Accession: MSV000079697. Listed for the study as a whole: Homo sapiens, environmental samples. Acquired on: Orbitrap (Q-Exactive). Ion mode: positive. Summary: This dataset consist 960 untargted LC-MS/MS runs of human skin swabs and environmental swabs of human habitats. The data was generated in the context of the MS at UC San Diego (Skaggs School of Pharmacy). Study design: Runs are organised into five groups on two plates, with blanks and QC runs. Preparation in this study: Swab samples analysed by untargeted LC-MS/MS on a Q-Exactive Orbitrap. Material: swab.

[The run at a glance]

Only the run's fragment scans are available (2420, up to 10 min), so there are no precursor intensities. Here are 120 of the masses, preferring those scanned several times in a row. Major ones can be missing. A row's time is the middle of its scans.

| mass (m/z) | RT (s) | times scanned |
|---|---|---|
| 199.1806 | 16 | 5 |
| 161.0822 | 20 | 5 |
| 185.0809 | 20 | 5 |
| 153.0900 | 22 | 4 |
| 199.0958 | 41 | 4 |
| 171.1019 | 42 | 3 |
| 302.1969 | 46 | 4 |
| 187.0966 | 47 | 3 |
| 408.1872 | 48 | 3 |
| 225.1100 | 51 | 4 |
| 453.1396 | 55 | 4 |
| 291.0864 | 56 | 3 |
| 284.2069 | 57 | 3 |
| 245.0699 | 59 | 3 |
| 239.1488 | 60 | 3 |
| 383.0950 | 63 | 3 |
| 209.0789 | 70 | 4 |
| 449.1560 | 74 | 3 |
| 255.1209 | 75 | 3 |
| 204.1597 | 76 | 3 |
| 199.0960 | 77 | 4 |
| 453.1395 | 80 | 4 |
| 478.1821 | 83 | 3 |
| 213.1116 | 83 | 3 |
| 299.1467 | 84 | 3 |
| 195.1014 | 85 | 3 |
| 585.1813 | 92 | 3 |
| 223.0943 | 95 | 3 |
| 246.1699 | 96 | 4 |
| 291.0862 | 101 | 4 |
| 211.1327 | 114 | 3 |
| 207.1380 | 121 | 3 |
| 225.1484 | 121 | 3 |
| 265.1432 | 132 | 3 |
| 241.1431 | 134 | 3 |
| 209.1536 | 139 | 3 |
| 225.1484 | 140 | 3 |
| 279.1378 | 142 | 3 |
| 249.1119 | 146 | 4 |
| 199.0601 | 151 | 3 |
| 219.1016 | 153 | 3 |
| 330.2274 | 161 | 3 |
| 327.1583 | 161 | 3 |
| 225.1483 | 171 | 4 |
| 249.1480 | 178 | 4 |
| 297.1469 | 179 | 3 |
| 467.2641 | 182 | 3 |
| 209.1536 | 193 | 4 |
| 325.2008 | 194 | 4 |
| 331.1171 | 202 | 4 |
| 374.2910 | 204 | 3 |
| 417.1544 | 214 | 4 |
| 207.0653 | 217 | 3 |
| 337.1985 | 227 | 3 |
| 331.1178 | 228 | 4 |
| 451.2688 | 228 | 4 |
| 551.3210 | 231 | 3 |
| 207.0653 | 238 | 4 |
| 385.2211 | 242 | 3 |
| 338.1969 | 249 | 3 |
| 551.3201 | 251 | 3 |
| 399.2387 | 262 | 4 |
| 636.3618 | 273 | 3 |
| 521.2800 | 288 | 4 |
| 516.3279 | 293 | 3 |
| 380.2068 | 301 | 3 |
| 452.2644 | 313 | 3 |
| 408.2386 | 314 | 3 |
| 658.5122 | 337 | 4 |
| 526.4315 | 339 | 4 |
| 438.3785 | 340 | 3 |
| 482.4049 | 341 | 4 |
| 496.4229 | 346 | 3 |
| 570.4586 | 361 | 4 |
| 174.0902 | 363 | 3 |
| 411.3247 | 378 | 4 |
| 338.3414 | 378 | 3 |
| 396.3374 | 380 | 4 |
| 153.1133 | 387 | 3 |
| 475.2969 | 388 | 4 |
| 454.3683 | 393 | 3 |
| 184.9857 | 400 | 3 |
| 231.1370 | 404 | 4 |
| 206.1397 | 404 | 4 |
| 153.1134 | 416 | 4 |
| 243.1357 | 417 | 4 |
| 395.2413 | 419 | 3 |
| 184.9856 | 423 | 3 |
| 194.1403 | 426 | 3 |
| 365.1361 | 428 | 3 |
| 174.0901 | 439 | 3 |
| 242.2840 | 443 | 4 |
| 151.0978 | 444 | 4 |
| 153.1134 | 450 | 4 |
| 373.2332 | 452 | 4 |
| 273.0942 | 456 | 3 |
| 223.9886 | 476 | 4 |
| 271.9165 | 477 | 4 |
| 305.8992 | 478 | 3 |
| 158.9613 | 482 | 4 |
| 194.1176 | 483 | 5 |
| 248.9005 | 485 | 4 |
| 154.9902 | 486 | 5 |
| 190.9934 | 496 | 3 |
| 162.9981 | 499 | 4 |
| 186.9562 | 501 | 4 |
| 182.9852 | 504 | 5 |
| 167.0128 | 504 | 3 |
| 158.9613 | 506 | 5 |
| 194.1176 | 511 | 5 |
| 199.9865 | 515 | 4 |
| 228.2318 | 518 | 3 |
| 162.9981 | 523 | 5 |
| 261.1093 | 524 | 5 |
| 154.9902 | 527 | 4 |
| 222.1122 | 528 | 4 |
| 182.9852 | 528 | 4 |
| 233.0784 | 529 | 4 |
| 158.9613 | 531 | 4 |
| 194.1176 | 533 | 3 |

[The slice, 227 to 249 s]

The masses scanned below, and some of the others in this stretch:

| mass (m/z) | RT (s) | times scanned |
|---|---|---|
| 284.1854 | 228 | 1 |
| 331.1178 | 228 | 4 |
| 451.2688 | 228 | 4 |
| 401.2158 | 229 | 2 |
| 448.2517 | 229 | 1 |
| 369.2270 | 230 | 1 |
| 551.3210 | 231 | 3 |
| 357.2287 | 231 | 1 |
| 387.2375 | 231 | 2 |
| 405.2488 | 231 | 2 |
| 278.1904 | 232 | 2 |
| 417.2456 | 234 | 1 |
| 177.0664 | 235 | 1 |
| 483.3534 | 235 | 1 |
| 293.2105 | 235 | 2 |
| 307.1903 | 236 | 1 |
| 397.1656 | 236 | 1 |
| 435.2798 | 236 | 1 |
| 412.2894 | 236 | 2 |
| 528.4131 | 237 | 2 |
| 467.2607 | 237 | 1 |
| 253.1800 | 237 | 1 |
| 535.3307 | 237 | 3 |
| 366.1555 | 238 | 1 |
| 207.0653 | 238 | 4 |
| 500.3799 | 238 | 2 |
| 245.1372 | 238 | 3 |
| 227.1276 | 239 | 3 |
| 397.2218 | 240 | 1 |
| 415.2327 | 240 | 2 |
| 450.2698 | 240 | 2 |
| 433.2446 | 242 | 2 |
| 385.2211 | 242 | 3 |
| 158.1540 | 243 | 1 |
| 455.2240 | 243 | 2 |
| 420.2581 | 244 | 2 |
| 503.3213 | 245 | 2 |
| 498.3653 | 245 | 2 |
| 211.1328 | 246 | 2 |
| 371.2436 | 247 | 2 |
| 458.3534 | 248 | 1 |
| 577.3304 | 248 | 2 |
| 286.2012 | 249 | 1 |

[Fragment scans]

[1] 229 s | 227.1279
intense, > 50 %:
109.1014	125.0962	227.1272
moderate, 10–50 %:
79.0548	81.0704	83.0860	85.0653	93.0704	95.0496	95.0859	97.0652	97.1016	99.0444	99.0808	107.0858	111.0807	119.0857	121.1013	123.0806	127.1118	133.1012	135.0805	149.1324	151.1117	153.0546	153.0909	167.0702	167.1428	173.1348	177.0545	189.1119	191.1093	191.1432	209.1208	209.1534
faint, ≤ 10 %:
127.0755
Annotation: Composition C12H19O4+; not identified further. May be an in-source fragment.
Annotated peaks: 79.0548: C6H7+; 81.0704: C6H9+; 83.0860: C6H11+; 85.0653: C5H9O+; 93.0704: C7H9+; 95.0496: C6H7O+; 95.0859: C7H11+; 97.0652: C6H9O+; 97.1016: C7H13+; 99.0444: C5H7O2+; 99.0808: C6H11O+; 107.0858: C8H11+; 109.1014: C8H13+; 111.0807: C7H11O+; 119.0857: C9H11+; 127.0755: C7H11O2+; 127.1118: C8H15O+; 149.1324: C11H17+; 151.1117: C10H15O+; 153.0546: C8H9O3+; 153.0909: C9H13O2+; 167.0702: C9H11O3+; 189.1119: C9H17O4+; 227.1272: C12H19O4+ (precursor)

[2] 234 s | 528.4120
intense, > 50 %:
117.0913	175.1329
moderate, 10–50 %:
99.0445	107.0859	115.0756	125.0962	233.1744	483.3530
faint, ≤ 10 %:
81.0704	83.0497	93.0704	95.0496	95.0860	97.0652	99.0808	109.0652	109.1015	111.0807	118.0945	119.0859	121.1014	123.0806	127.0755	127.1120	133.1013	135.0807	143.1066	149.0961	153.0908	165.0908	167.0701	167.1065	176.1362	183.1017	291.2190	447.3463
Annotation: Ion C26H58NO9+, likely [M+NH4]+ of C26H54O9; structure open. Class: Organooxygen compounds. This scan alone may not settle the call.
Candidates for C26H54O9 [M+NH4]+, with the chance of each: CCOCC(C)OCC(C)OCC(C)OCC(C)OCC(C)OCC(C)OCC(C)OCC(C)O, p=19%; CCOC(C)COC(C)COC(C)COC(C)COC(C)COC(C)COC(C)COC(C)CO, p=12%; something else, p=69%
Annotated peaks: 81.0704: C6H9+; 83.0497: C5H7O+; 93.0704: C7H9+; 95.0496: C6H7O+; 95.0860: C7H11+; 97.0652: C6H9O+; 99.0445: C5H7O2+; 99.0808: C6H11O+; 107.0859: C8H11+; 109.0652: C7H9O+; 109.1015: C8H13+; 111.0807: C7H11O+; 115.0756: C6H11O2+; 117.0913: C6H13O2+; 119.0859: C9H11+; 127.0755: C7H11O2+; 127.1120: C8H15O+; 143.1066: C8H15O2+; 153.0908: C9H13O2+; 165.0908: C10H13O2+; 167.0701: C9H11O3+; 167.1065: C10H15O2+; 175.1329: C9H19O3+; 183.1017: C10H15O3+; 233.1744: C12H25O4+; 483.3530: C24H51O9+

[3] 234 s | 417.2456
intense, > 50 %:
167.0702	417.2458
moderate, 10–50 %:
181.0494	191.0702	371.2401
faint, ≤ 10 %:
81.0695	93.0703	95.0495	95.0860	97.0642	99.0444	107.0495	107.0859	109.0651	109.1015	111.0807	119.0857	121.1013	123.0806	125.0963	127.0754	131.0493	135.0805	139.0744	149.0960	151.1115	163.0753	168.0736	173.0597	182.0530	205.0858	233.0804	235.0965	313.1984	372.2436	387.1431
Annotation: Ion C19H38NaO8+, likely [M+Na]+ of C19H38O8; structure open. This ion alone may not settle the call.
Annotated peaks: 81.0695: C6H9+; 93.0703: C7H9+; 95.0495: C6H7O+; 95.0860: C7H11+; 97.0642: C6H9O+; 99.0444: C5H7O2+; 107.0495: C7H7O+; 107.0859: C8H11+; 109.0651: C7H9O+; 109.1015: C8H13+; 111.0807: C7H11O+; 119.0857: C9H11+; 127.0754: C7H11O2+; 131.0493: C9H7O+; 139.0744: C8H11O2+; 151.1115: C10H15O+; 163.0753: C10H11O2+; 167.0702: C9H11O3+; 173.0597: C11H9O2+; 181.0494: C9H9O4+; 191.0702: C11H11O3+; 205.0858: C12H13O3+; 313.1984: C15H30NaO5+; 371.2401: C18H36NaO6+; 417.2458: C19H38NaO8+ (precursor)

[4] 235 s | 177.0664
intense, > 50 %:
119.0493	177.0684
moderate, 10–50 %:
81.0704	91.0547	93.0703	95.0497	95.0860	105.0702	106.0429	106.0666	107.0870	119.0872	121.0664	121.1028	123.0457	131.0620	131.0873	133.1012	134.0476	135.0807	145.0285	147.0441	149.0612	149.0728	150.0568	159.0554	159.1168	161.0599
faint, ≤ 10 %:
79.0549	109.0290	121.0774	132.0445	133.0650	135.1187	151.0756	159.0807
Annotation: Mass differences fit H2O to 159.0554, HCN to 150.0568, CH3NO to 132.0445, CH2O2 to 131.0620. Low-mass fragments fit 109.0290 C6H5O2+, 105.0702 C8H9+, 95.0860 C7H11+, 95.0497 C6H7O+, 93.0703 C7H9+, 91.0547 C7H7+, 81.0704 C6H9+, 79.0549 C6H7+. Often a marker: 91.0547 (benzyl or tropylium); isomers are possible. No confident formula. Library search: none.

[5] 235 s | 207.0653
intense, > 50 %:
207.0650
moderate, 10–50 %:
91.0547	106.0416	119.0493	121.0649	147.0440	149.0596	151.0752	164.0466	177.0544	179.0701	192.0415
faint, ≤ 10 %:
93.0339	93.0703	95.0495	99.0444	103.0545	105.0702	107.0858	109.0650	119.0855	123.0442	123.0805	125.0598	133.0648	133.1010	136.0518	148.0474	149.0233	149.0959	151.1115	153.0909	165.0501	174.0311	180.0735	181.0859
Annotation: Composition C11H11O4+; not identified further.
Annotated peaks: 91.0547: C7H7+; 93.0339: C6H5O+; 93.0703: C7H9+; 95.0495: C6H7O+; 99.0444: C5H7O2+; 103.0545: C8H7+; 105.0702: C8H9+; 106.0416: C7H6O+•; 107.0858: C8H11+; 109.0650: C7H9O+; 119.0493: C8H7O+; 119.0855: C9H11+; 121.0649: C8H9O+; 123.0442: C7H7O2+; 125.0598: C7H9O2+; 133.0648: C9H9O+; 136.0518: C8H8O2+•; 147.0440: C9H7O2+; 149.0233: C8H5O3+; 149.0596: C9H9O2+; 151.0752: C9H11O2+; 164.0466: C9H8O3+•; 174.0311: C10H6O3+•; 177.0544: C10H9O3+; 179.0701: C10H11O3+; 192.0415: C10H8O4+•; 207.0650: C11H11O4+ (precursor)

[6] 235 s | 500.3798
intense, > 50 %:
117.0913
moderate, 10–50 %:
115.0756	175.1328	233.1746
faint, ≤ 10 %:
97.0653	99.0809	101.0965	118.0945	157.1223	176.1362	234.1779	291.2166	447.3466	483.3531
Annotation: [M+NH4]+ of C24H50O9, probably PPG (8), CC(O)COC(C)COC(C)COC(C)COC(C)COC(C)COC(C)COC(C)CO. Class: Organooxygen compounds.
Candidates for C24H50O9 [M+NH4]+, with the chance of each: PPG (8), CC(O)COC(C)COC(C)COC(C)COC(C)COC(C)COC(C)COC(C)CO, p=77%; OCCCOCCCOCCCOCCCOCCCOCCCOCCCOCCCO, p=5%; CC(O)COC(C)COC(C)COC(C)COCC(C)OCC(C)OCC(C)OCC(C)O, p=4%; something else, p=14%
Annotated peaks: 99.0809: C6H11O+; 101.0965: C6H13O+; 115.0756: C6H11O2+; 117.0913: C6H13O2+; 175.1328: C9H19O3+; 233.1746: C12H25O4+; 483.3531: C24H51O9+

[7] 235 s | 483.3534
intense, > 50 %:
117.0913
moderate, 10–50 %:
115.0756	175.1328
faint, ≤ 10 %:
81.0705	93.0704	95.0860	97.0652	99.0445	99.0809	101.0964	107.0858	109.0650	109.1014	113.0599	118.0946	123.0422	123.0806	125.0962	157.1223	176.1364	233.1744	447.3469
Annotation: Comes out with scan 6, and together they fit one molecule, C24H50O9, as [M+NH4]+ there and [M+H]+ here. [M+H]+ of C24H50O9; probably PPG (8), CC(O)COC(C)COC(C)COC(C)COC(C)COC(C)COC(C)COC(C)CO or a near isomer. Class: Organooxygen compounds.
Candidates for C24H50O9 [M+H]+, with the chance of each: PPG (8), CC(O)COC(C)COC(C)COC(C)COC(C)COC(C)COC(C)COC(C)CO, p=32%; CC(O)COC(C)COC(C)COC(C)COCC(C)OCC(C)OCC(C)OCC(C)O, p=6%; something else, p=62%
Annotated peaks: 97.0652: C6H9O+; 99.0445: C5H7O2+; 99.0809: C6H11O+; 101.0964: C6H13O+; 115.0756: C6H11O2+; 117.0913: C6H13O2+; 175.1328: C9H19O3+; 233.1744: C12H25O4+

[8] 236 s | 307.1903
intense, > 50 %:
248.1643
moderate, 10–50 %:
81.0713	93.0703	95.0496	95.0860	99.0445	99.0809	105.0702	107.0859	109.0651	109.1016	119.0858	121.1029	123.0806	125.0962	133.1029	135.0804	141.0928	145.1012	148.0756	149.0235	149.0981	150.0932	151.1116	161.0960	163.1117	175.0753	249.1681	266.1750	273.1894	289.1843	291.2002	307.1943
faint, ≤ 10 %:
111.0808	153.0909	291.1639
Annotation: Ion formula probably C18H27O4+.
Annotated peaks: 93.0703: C7H9+; 95.0496: C6H7O+; 95.0860: C7H11+; 99.0445: C5H7O2+; 99.0809: C6H11O+; 105.0702: C8H9+; 107.0859: C8H11+; 109.0651: C7H9O+; 109.1016: C8H13+; 111.0808: C7H11O+; 119.0858: C9H11+; 145.1012: C11H13+; 149.0235: C8H5O3+; 151.1116: C10H15O+; 153.0909: C9H13O2+; 161.0960: C11H13O+; 163.1117: C11H15O+; 175.0753: C11H11O2+

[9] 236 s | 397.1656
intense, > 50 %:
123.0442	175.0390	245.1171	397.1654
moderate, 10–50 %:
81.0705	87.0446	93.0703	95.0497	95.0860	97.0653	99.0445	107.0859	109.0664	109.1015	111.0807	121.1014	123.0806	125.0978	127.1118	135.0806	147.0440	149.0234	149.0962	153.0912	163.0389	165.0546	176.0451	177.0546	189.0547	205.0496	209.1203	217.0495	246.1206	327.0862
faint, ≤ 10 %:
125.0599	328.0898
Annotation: Ion formula probably C23H25O6+.
Annotated peaks: 81.0705: C6H9+; 87.0446: C4H7O2+; 93.0703: C7H9+; 95.0497: C6H7O+; 95.0860: C7H11+; 97.0653: C6H9O+; 99.0445: C5H7O2+; 107.0859: C8H11+; 109.1015: C8H13+; 111.0807: C7H11O+; 123.0442: C7H7O2+; 125.0599: C7H9O2+; 127.1118: C8H15O+; 147.0440: C9H7O2+; 149.0234: C8H5O3+; 153.0912: C9H13O2+; 163.0389: C9H7O3+; 165.0546: C9H9O3+; 175.0390: C10H7O3+; 177.0546: C10H9O3+; 189.0547: C11H9O3+; 205.0496: C11H9O4+; 217.0495: C12H9O4+; 245.1171: C15H17O3+; 327.0862: C18H15O6+; 397.1654: C23H25O6+ (precursor)

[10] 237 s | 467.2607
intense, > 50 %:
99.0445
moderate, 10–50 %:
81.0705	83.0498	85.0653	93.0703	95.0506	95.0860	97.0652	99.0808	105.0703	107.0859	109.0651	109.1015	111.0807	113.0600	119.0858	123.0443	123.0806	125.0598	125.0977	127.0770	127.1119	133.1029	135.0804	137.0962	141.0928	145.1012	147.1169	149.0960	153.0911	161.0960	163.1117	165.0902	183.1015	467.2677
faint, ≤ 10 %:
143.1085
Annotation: Low-mass fragments fit 163.1117 C11H15O+, 147.1169 C11H15+, 145.1012 C11H13+, 137.0962 C9H13O+, 127.1119 C8H15O+, 125.0598 C7H9O2+, 123.0443 C7H7O2+, 119.0858 C9H11+, 113.0600 C6H9O2+, 111.0807 C7H11O+, 109.1015 C8H13+, 109.0651 C7H9O+, 107.0859 C8H11+, 105.0703 C8H9+, 99.0808 C6H11O+, 99.0445 C5H7O2+, 97.0652 C6H9O+, 95.0860 C7H11+, 93.0703 C7H9+, 85.0653 C5H9O+, 83.0498 C5H7O+, 81.0705 C6H9+. No confident formula. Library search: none.

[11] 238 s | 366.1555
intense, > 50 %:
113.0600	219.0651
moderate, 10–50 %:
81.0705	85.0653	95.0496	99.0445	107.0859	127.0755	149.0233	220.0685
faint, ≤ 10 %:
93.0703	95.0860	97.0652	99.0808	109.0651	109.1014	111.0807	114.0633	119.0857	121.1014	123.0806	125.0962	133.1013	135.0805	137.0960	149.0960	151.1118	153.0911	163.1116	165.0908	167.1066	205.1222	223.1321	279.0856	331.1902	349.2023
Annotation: Low-mass fragments fit 151.1118 C10H15O+, 137.0960 C9H13O+, 127.0755 C7H11O2+, 119.0857 C9H11+, 113.0600 C6H9O2+, 111.0807 C7H11O+, 109.1014 C8H13+, 109.0651 C7H9O+, 107.0859 C8H11+, 99.0808 C6H11O+, 99.0445 C5H7O2+, 97.0652 C6H9O+, 95.0860 C7H11+, 95.0496 C6H7O+, 93.0703 C7H9+, 85.0653 C5H9O+, 81.0705 C6H9+. Candidate ion formulas, none certain: C18H24NO7+ 0.49. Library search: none.

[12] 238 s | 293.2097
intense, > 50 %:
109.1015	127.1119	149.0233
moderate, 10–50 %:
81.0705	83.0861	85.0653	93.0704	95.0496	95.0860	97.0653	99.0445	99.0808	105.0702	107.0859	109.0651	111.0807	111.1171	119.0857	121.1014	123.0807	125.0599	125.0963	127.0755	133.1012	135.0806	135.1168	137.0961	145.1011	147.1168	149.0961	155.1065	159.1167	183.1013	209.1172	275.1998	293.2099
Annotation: Ion C18H29O3+, likely [M+H]+ of C18H28O3; structure open.
Annotated peaks: 81.0705: C6H9+; 83.0861: C6H11+; 85.0653: C5H9O+; 93.0704: C7H9+; 95.0496: C6H7O+; 95.0860: C7H11+; 97.0653: C6H9O+; 99.0445: C5H7O2+; 99.0808: C6H11O+; 105.0702: C8H9+; 107.0859: C8H11+; 109.0651: C7H9O+; 109.1015: C8H13+; 111.0807: C7H11O+; 111.1171: C8H15+; 119.0857: C9H11+; 125.0599: C7H9O2+; 127.0755: C7H11O2+; 127.1119: C8H15O+; 135.1168: C10H15+; 137.0961: C9H13O+; 145.1011: C11H13+; 147.1168: C11H15+; 155.1065: C9H15O2+; 159.1167: C12H15+; 183.1013: C10H15O3+; 209.1172: C12H17O3+; 275.1998: C18H27O2+; 293.2099: C18H29O3+ (precursor)

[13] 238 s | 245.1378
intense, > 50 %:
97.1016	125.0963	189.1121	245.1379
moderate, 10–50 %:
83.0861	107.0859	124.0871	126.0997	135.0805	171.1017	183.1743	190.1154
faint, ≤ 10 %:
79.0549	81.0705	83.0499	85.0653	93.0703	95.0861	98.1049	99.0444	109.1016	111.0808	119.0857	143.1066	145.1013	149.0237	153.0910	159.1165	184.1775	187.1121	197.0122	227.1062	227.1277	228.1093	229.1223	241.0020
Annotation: Composition C12H21O5+; not identified further.
Annotated peaks: 79.0549: C6H7+; 81.0705: C6H9+; 83.0861: C6H11+; 93.0703: C7H9+; 97.1016: C7H13+; 107.0859: C8H11+; 109.1016: C8H13+; 143.1066: C8H15O2+; 153.0910: C9H13O2+; 171.1017: C9H15O3+; 189.1121: C9H17O4+; 227.1277: C12H19O4+; 245.1379: C12H21O5+ (precursor)

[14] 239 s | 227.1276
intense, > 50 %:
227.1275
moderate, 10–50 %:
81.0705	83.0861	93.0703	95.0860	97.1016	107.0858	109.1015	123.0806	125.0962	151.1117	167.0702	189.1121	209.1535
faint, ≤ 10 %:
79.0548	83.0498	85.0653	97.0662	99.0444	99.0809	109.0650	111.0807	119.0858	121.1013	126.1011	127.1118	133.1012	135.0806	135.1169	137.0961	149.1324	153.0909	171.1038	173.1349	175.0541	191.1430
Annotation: Composition C12H19O4+; not identified further. May be an in-source fragment.
Annotated peaks: 79.0548: C6H7+; 81.0705: C6H9+; 83.0498: C5H7O+; 83.0861: C6H11+; 85.0653: C5H9O+; 93.0703: C7H9+; 95.0860: C7H11+; 97.1016: C7H13+; 99.0444: C5H7O2+; 99.0809: C6H11O+; 107.0858: C8H11+; 109.0650: C7H9O+; 109.1015: C8H13+; 111.0807: C7H11O+; 119.0858: C9H11+; 127.1118: C8H15O+; 135.1169: C10H15+; 137.0961: C9H13O+; 149.1324: C11H17+; 151.1117: C10H15O+; 153.0909: C9H13O2+; 167.0702: C9H11O3+; 189.1121: C9H17O4+; 227.1275: C12H19O4+ (precursor)

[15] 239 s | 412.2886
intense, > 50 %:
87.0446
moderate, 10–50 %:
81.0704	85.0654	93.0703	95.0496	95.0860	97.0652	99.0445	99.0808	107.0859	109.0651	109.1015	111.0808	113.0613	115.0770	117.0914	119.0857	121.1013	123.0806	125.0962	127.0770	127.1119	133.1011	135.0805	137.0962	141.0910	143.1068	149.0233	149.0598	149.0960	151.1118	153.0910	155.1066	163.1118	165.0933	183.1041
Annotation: Appears at about the same time as scan 3, and together they fit one molecule, C19H38O8, as [M+Na]+ there and [M+NH4]+ here. So this ion is probably C19H42NO8+.
Annotated peaks: 81.0704: C6H9+; 85.0654: C5H9O+; 87.0446: C4H7O2+; 93.0703: C7H9+; 95.0496: C6H7O+; 95.0860: C7H11+; 97.0652: C6H9O+; 99.0445: C5H7O2+; 99.0808: C6H11O+; 107.0859: C8H11+; 109.0651: C7H9O+; 109.1015: C8H13+; 111.0808: C7H11O+; 117.0914: C6H13O2+; 119.0857: C9H11+; 127.1119: C8H15O+; 137.0962: C9H13O+; 141.0910: C8H13O2+; 143.1068: C8H15O2+; 149.0233: C8H5O3+; 149.0598: C9H9O2+; 151.1118: C10H15O+; 153.0910: C9H13O2+; 155.1066: C9H15O2+; 163.1118: C11H15O+; 183.1041: C13H13N+•

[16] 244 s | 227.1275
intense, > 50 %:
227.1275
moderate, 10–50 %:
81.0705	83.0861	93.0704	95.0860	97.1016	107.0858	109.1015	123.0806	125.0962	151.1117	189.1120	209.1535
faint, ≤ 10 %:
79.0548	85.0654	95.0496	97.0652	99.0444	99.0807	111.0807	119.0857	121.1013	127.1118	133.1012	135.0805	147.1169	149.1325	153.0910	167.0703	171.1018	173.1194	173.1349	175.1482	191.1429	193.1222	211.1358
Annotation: Composition C12H19O4+; not identified further. May be an in-source fragment.
Annotated peaks: 79.0548: C6H7+; 81.0705: C6H9+; 83.0861: C6H11+; 85.0654: C5H9O+; 93.0704: C7H9+; 95.0496: C6H7O+; 95.0860: C7H11+; 97.0652: C6H9O+; 97.1016: C7H13+; 99.0444: C5H7O2+; 99.0807: C6H11O+; 107.0858: C8H11+; 109.1015: C8H13+; 111.0807: C7H11O+; 119.0857: C9H11+; 127.1118: C8H15O+; 147.1169: C11H15+; 149.1325: C11H17+; 151.1117: C10H15O+; 153.0910: C9H13O2+; 167.0703: C9H11O3+; 171.1018: C9H15O3+; 189.1120: C9H17O4+; 227.1275: C12H19O4+ (precursor)

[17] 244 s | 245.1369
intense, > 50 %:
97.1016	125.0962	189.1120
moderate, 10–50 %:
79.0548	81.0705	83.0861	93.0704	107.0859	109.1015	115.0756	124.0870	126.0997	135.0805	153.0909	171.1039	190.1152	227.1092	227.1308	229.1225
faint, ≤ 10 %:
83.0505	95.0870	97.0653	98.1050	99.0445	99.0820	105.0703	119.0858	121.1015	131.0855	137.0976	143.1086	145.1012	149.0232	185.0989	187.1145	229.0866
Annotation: Low-mass fragments fit 145.1012 C11H13+, 131.0855 C10H11+, 124.0870 C6H10N3+, 119.0858 C9H11+, 115.0756 C6H11O2+, 109.1015 C8H13+, 107.0859 C8H11+, 105.0703 C8H9+, 99.0445 C5H7O2+, 97.1016 C7H13+, 97.0653 C6H9O+, 93.0704 C7H9+, 83.0861 C6H11+, 81.0705 C6H9+, 79.0548 C6H7+. No confident formula. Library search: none. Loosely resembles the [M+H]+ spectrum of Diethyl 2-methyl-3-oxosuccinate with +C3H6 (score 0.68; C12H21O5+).

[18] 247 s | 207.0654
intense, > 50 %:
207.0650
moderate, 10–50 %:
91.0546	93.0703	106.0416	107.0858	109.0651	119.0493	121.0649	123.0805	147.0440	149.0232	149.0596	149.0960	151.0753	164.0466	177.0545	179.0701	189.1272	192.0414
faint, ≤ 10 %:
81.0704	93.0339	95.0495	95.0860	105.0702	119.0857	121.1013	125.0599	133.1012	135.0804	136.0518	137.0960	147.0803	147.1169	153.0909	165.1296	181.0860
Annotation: Composition C11H11O4+; not identified further.
Annotated peaks: 91.0546: C7H7+; 93.0339: C6H5O+; 93.0703: C7H9+; 95.0495: C6H7O+; 105.0702: C8H9+; 106.0416: C7H6O+•; 107.0858: C8H11+; 109.0651: C7H9O+; 119.0493: C8H7O+; 119.0857: C9H11+; 121.0649: C8H9O+; 125.0599: C7H9O2+; 136.0518: C8H8O2+•; 147.0440: C9H7O2+; 149.0232: C8H5O3+; 149.0596: C9H9O2+; 151.0753: C9H11O2+; 164.0466: C9H8O3+•; 177.0545: C10H9O3+; 179.0701: C10H11O3+; 192.0414: C10H8O4+•; 207.0650: C11H11O4+ (precursor)

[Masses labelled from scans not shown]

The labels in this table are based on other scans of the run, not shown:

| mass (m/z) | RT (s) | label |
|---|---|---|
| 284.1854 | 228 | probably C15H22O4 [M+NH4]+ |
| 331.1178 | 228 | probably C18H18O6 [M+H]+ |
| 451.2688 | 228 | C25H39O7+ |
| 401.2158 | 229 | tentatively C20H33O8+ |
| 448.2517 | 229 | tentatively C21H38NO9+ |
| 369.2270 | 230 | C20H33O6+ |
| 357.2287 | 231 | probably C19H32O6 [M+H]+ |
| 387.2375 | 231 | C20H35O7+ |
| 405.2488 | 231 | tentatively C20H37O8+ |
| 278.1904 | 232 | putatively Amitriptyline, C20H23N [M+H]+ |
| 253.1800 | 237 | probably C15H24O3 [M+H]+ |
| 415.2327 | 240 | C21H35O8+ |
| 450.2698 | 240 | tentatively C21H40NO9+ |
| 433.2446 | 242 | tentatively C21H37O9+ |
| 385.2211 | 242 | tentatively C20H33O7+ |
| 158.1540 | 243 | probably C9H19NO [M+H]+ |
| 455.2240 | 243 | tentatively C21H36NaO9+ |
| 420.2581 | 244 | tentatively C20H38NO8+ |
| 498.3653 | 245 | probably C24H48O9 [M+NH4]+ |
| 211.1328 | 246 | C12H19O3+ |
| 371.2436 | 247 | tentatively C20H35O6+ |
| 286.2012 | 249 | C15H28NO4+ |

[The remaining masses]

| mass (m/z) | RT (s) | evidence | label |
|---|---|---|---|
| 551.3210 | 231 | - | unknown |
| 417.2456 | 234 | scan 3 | probably C19H38O8 [M+Na]+ |
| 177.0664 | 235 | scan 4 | unknown |
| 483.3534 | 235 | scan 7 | likely PPG (8) or an isomer, C24H50O9 [M+H]+, usually a lab contaminant |
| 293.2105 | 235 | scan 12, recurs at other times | probably C18H28O3 [M+H]+ (perhaps background, or a peak's tail) |
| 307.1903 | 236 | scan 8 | tentatively C18H27O4+ |
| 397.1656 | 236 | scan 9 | tentatively C23H25O6+ |
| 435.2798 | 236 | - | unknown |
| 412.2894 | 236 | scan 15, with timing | probably [M+NH4]+ of the molecule that gives 417.2456 (C19H38O8) |
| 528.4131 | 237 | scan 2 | probably C26H54O9 [M+NH4]+ |
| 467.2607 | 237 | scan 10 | unknown |
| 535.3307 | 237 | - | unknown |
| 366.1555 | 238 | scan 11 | unknown |
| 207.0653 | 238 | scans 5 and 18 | C11H11O4+ |
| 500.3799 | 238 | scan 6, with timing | probably [M+NH4]+ of the molecule that gives 483.3534 (likely PPG (8) or an isomer), usually a lab contaminant |
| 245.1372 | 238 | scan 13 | C12H21O5+ |
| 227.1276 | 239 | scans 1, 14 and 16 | C12H19O4+ |
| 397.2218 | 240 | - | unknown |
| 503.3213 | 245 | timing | probably [M+Na]+ of the molecule that gives 498.3653 (C24H48O9) |
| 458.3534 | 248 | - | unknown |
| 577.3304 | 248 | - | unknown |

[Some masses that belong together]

- At 234 s, 2 masses probably come from one molecule, C19H38O8: 417.2456 [M+Na]+ and 412.2894 [M+NH4]+.
- At 235 s, 2 masses probably come from one molecule, likely PPG (8) or an isomer (C24H50O9), usually a lab contaminant: 483.3534 [M+H]+ and 500.3799 [M+NH4]+.
- At 245 s, 2 masses probably come from one molecule, C24H48O9: 498.3653 [M+NH4]+ and 503.3213 [M+Na]+.